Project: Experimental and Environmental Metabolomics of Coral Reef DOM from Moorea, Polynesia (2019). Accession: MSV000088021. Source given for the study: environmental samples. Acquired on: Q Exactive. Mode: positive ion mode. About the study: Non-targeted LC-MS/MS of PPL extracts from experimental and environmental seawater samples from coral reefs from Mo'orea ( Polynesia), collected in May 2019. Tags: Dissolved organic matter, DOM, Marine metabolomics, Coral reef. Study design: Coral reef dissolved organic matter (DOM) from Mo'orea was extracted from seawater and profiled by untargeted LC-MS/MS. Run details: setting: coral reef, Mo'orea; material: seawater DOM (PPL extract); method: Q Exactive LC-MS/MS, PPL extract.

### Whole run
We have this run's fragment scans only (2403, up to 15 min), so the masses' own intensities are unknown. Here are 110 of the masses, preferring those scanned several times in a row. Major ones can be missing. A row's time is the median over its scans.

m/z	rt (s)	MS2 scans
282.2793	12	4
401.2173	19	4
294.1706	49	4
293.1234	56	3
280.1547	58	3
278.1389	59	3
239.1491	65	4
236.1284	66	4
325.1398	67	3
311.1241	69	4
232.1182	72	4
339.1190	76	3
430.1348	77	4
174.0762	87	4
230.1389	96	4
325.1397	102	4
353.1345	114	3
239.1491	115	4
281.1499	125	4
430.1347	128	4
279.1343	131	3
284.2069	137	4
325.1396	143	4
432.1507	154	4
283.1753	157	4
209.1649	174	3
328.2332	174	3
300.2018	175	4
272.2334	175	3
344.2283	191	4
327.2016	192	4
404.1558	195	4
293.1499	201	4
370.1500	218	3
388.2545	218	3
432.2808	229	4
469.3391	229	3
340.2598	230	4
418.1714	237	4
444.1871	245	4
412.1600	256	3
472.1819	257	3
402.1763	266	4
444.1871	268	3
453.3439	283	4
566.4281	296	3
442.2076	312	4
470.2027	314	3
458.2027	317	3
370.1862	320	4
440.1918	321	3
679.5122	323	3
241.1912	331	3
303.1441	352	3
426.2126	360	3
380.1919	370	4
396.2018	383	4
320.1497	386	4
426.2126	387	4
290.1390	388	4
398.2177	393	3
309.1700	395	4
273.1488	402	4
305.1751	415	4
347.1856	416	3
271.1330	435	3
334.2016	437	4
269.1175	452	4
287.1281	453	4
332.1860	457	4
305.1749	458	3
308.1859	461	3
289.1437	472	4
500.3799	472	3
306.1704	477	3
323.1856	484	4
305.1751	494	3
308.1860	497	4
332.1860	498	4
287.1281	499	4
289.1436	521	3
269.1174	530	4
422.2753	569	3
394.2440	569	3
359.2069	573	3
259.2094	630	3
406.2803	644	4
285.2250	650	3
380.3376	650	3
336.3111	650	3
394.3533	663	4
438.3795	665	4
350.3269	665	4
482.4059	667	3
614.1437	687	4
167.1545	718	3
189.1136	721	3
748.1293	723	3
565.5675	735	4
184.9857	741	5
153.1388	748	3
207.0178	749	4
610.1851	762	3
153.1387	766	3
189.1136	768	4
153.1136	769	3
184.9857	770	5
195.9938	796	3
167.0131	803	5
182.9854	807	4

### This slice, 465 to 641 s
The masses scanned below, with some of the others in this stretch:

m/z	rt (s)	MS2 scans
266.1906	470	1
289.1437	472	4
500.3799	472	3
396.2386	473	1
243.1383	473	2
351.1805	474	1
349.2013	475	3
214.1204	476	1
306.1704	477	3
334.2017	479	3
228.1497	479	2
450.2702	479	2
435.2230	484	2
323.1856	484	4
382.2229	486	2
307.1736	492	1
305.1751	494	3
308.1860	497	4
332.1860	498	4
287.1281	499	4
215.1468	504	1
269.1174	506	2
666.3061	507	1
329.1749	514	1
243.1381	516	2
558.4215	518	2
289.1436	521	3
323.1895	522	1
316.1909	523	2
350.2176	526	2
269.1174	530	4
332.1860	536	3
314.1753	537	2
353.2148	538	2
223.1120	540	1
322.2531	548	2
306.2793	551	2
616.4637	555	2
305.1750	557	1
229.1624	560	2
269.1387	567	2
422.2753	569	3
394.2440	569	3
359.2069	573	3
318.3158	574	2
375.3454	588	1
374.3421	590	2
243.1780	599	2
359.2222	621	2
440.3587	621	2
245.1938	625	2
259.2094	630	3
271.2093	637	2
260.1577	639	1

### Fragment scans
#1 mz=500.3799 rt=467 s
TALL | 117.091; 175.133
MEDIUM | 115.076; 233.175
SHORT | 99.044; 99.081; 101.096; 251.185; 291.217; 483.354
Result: Likely PPG (8), CC(O)COC(C)COC(C)COC(C)COC(C)COC(C)COC(C)COC(C)CO (C24H50O9, [M+NH4]+). Estimated probability 0.75. Likely class: Organooxygen compounds.
Possible structures for C24H50O9 [M+NH4]+ (probability):
- PPG (8), CC(O)COC(C)COC(C)COC(C)COC(C)COC(C)COC(C)COC(C)CO: 75%
- OCCCOCCCOCCCOCCCOCCCOCCCOCCCOCCCO: 5%
- CC(O)COC(C)COC(C)COC(C)COCC(C)OCC(C)OCC(C)OCC(C)O: 4%
- not listed: 16%
Assigned peaks:
- 99.081 = C6H11O+
- 115.076 = C6H11O2+
- 117.091 = C6H13O2+
- 175.133 = C9H19O3+
- 233.175 = C12H25O4+
- 483.354 = C24H51O9+

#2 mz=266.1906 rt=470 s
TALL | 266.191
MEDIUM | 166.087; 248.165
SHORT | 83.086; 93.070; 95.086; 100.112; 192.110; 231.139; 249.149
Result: Small ions: 100.112 C6H14N+, 95.086 C7H11+, 93.070 C7H9+, 83.086 C6H11+.

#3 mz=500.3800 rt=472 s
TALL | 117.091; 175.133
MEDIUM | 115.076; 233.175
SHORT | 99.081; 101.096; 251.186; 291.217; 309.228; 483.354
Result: Likely PPG (8), CC(O)COC(C)COC(C)COC(C)COC(C)COC(C)COC(C)COC(C)CO (C24H50O9, [M+NH4]+). Estimated probability 0.77. Likely class: Organooxygen compounds.
Possible structures for C24H50O9 [M+NH4]+ (probability):
- PPG (8), CC(O)COC(C)COC(C)COC(C)COC(C)COC(C)COC(C)COC(C)CO: 77%
- OCCCOCCCOCCCOCCCOCCCOCCCOCCCOCCCO: 5%
- CC(O)COC(C)COC(C)COC(C)COCC(C)OCC(C)OCC(C)OCC(C)O: 4%
- not listed: 14%
Assigned peaks:
- 115.076 = C6H11O2+
- 117.091 = C6H13O2+
- 175.133 = C9H19O3+
- 233.175 = C12H25O4+
- 483.354 = C24H51O9+

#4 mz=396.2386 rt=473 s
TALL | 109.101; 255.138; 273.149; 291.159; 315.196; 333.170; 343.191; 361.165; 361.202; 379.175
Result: C21H34NO6+; most likely C21H30O6 as [M+NH4]+. No structure assigned. Estimated probability 0.97.
Assigned peaks:
- 109.101 = C8H13+
- 291.159 = C17H23O4+
- 315.196 = C20H27O3+
- 333.170 = C19H25O5+
- 343.191 = C21H27O4+
- 361.202 = C21H29O5+

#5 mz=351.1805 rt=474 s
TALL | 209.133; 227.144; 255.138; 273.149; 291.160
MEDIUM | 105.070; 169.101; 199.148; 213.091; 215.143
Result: Ion formula C19H27O6+; adduct and structure open. A better scan would help confirm this. Estimated probability 0.98.
Assigned peaks:
- 105.070 = C8H9+
- 169.101 = C13H13+
- 199.148 = C15H19+
- 209.133 = C16H17+
- 215.143 = C15H19O+
- 227.144 = C16H19O+
- 255.138 = C17H19O2+
- 273.149 = C17H21O3+
- 291.160 = C17H23O4+

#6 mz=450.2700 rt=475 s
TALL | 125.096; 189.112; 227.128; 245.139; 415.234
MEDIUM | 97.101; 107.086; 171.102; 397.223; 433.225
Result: Tentative composition C21H40NO9+.
Assigned peaks:
- 97.101 = C7H13+
- 107.086 = C8H11+
- 125.096 = C8H13O+
- 171.102 = C9H15O3+
- 189.112 = C9H17O4+
- 227.128 = C12H19O4+
- 245.139 = C12H21O5+
- 397.223 = C21H33O7+
- 415.234 = C21H35O8+

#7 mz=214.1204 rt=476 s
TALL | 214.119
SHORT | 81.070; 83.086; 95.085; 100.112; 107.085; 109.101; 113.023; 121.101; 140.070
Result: Tentative composition C12H17NNaO+. A better scan would help confirm this. Estimated probability 0.79.
Assigned peaks:
- 81.070 = C6H9+
- 83.086 = C6H11+
- 95.085 = C7H11+
- 100.112 = C6H14N+
- 107.085 = C8H11+
- 109.101 = C8H13+
- 113.023 = C6H4NNa+•
- 121.101 = C9H13+
- 214.119 = precursor

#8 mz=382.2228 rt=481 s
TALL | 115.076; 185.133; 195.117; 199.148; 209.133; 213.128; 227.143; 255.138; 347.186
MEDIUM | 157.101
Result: C20H32NO6+; most likely C20H28O6 as [M+NH4]+. No structure assigned. Estimated probability 0.98.
Assigned peaks:
- 115.076 = C6H11O2+
- 157.101 = C12H13+
- 185.133 = C14H17+
- 195.117 = C15H15+
- 199.148 = C15H19+
- 209.133 = C16H17+
- 255.138 = C17H19O2+
- 347.186 = C20H27O5+

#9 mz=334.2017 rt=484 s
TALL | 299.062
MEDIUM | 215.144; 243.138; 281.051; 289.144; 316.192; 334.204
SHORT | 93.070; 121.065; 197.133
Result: Mass differences fit H2O to 316.192, C2H7N to 289.144, C3H9NO2 to 243.138. Small ions: 121.065 C8H9O+, 93.070 C7H9+.

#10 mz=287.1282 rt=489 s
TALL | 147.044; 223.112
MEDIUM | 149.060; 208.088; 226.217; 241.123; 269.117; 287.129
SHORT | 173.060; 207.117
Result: Tentative composition C17H19O4+. A better scan would help confirm this. Estimated probability 0.84.
Assigned peaks:
- 147.044 = C9H7O2+
- 149.060 = C9H9O2+
- 207.117 = C16H15+
- 223.112 = C16H15O+
- 241.123 = C16H17O2+
- 269.117 = C17H17O3+
- 287.129 = precursor

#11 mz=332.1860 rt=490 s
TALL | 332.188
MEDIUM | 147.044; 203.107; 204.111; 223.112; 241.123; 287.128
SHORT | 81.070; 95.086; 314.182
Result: C19H26NO4+; most likely C19H22O4 as [M+NH4]+. No structure assigned. Estimated probability 0.86.
Assigned peaks:
- 81.070 = C6H9+
- 95.086 = C7H11+
- 147.044 = C9H7O2+
- 203.107 = C13H15O2+
- 223.112 = C16H15O+
- 241.123 = C16H17O2+
- 287.128 = C17H19O4+
- 332.188 = precursor

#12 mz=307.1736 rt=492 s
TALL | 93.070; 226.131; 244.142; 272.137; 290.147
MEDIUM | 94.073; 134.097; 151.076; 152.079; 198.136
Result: Mass differences fit NH3 to 290.147, H2O + NH3 to 272.137. Small ions: 151.076 C9H11O2+, 134.097 C9H12N+, 93.070 C7H9+. Tentative formulas, best first: C13H24N4NaO3+ 0.33.

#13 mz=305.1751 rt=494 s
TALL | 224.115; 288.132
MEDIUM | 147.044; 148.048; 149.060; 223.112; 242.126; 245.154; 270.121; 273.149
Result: Ion formula C18H25O4+; adduct and structure open. A better scan would help confirm this. Much of the strong signal is not assigned to this ion.

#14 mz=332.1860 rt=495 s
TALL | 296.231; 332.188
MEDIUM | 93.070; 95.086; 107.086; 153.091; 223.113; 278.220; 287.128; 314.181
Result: Ion formula C19H26NO4+; adduct and structure open. Estimated probability 0.93.
Assigned peaks:
- 93.070 = C7H9+
- 95.086 = C7H11+
- 107.086 = C8H11+
- 153.091 = C9H13O2+
- 223.113 = C16H15O+
- 287.128 = C17H19O4+
- 332.188 = precursor

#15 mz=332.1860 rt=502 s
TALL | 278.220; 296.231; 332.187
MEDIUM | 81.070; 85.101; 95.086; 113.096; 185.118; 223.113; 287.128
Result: Tentative composition C19H26NO4+. Estimated probability 0.72.
Assigned peaks:
- 81.070 = C6H9+
- 85.101 = C6H13+
- 95.086 = C7H11+
- 113.096 = C7H13O+
- 185.118 = C10H17O3+
- 223.113 = C16H15O+
- 287.128 = C17H19O4+
- 332.187 = precursor

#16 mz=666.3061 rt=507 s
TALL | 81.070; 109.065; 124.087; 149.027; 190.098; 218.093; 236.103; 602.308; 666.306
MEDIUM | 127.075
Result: Small ions: 127.075 C7H11O2+, 124.087 C6H10N3+, 109.065 C7H9O+, 81.070 C6H9+. Tentative formulas, best first: C32H48N3O10S+ 0.35.

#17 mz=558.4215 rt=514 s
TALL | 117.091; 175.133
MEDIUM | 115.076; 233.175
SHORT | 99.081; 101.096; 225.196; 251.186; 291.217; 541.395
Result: Tentatively PPG (9), CC(O)COC(C)COC(C)COC(C)COC(C)COC(C)COC(C)COC(C)COC(C)CO (C27H56O10, [M+NH4]+). Estimated probability 0.67. Likely class: Organooxygen compounds.
Possible structures for C27H56O10 [M+NH4]+ (probability):
- PPG (9), CC(O)COC(C)COC(C)COC(C)COC(C)COC(C)COC(C)COC(C)COC(C)CO: 67%
- not listed: 33%
Assigned peaks:
- 99.081 = C6H11O+
- 115.076 = C6H11O2+
- 117.091 = C6H13O2+
- 175.133 = C9H19O3+
- 233.175 = C12H25O4+

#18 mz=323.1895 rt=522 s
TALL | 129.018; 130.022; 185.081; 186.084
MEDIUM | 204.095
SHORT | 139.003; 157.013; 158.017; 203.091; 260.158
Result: Tentative composition C14H28NO7+. The selected precursor is its M+1 isotope peak.

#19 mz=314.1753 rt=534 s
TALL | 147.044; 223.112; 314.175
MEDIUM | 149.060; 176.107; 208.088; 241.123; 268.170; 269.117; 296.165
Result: Ion formula C19H24NO3+; adduct and structure open. Estimated probability 0.99.
Assigned peaks:
- 147.044 = C9H7O2+
- 149.060 = C9H9O2+
- 176.107 = C11H14NO+
- 208.088 = C15H12O+•
- 223.112 = C16H15O+
- 241.123 = C16H17O2+
- 268.170 = C18H22NO+
- 269.117 = C17H17O3+
- 296.165 = C19H22NO2+
- 314.175 = precursor

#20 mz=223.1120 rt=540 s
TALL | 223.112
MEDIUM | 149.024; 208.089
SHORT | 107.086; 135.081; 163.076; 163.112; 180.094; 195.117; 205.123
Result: Ion formula C16H15O+; adduct and structure open. Estimated probability 0.97.
Assigned peaks:
- 107.086 = C8H11+
- 135.081 = C9H11O+
- 180.094 = C14H12+•
- 195.117 = C15H15+
- 208.089 = C15H12O+•
- 223.112 = precursor

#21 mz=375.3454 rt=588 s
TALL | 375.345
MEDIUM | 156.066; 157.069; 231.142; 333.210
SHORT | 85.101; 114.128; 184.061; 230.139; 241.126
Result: Tentative composition C25H44NO+. The selected precursor is its M+1 isotope peak.

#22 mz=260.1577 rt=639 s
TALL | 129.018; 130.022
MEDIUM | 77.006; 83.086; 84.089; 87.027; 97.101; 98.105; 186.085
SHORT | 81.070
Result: C13H23O5+; most likely C13H22O5 as [M+H]+. No structure assigned. The selected precursor is its M+1 isotope peak. Estimated probability 0.84.

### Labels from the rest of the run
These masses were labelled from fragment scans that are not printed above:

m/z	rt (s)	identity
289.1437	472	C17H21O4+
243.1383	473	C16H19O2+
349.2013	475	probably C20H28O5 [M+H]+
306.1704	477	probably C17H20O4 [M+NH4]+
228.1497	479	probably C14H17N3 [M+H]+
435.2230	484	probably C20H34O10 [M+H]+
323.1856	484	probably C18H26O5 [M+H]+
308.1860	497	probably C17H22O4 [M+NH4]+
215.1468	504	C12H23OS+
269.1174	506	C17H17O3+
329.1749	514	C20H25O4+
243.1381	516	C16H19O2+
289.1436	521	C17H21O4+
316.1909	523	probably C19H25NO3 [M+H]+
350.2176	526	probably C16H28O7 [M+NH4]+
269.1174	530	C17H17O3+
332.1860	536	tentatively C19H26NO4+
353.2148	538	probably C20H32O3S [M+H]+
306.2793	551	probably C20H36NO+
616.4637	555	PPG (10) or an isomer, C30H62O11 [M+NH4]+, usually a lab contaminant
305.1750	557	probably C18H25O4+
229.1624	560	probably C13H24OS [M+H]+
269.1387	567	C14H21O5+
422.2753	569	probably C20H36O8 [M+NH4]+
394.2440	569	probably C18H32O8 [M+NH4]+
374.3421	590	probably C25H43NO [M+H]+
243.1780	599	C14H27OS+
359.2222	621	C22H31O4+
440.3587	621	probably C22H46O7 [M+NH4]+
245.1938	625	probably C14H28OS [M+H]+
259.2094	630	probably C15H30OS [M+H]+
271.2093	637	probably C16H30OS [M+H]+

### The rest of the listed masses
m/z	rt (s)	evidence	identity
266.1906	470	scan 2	no label
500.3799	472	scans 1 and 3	likely PPG (8), C24H50O9 [M+NH4]+, usually a lab contaminant
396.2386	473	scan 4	probably C21H30O6 [M+NH4]+
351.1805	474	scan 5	probably C19H27O6+
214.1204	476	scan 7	tentatively C12H17NNaO+
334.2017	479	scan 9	no label
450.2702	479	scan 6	tentatively C21H40NO9+
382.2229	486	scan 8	probably C20H28O6 [M+NH4]+
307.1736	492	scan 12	no label
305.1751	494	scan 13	probably C18H25O4+ (the spectrum may be mixed)
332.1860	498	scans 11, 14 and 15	probably C19H22O4 [M+NH4]+
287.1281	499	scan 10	tentatively C17H19O4+
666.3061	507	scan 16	no label
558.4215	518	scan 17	tentatively PPG (9), C27H56O10 [M+NH4]+, usually a lab contaminant
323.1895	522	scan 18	perhaps an isotope peak of C14H28NO7+
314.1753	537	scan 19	C19H24NO3+
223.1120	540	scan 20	C16H15O+
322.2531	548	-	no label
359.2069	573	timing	probably [M+H-H2O]+ of the molecule that gives 394.2440 (C18H32O8)
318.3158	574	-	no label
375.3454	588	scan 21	perhaps an isotope peak of C25H44NO+
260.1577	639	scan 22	perhaps an isotope peak of C13H23O5+

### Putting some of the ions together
- At 569 s, 2 masses probably come from one molecule, C18H32O8: 394.2440 [M+NH4]+ and 359.2069 [M+H-H2O]+.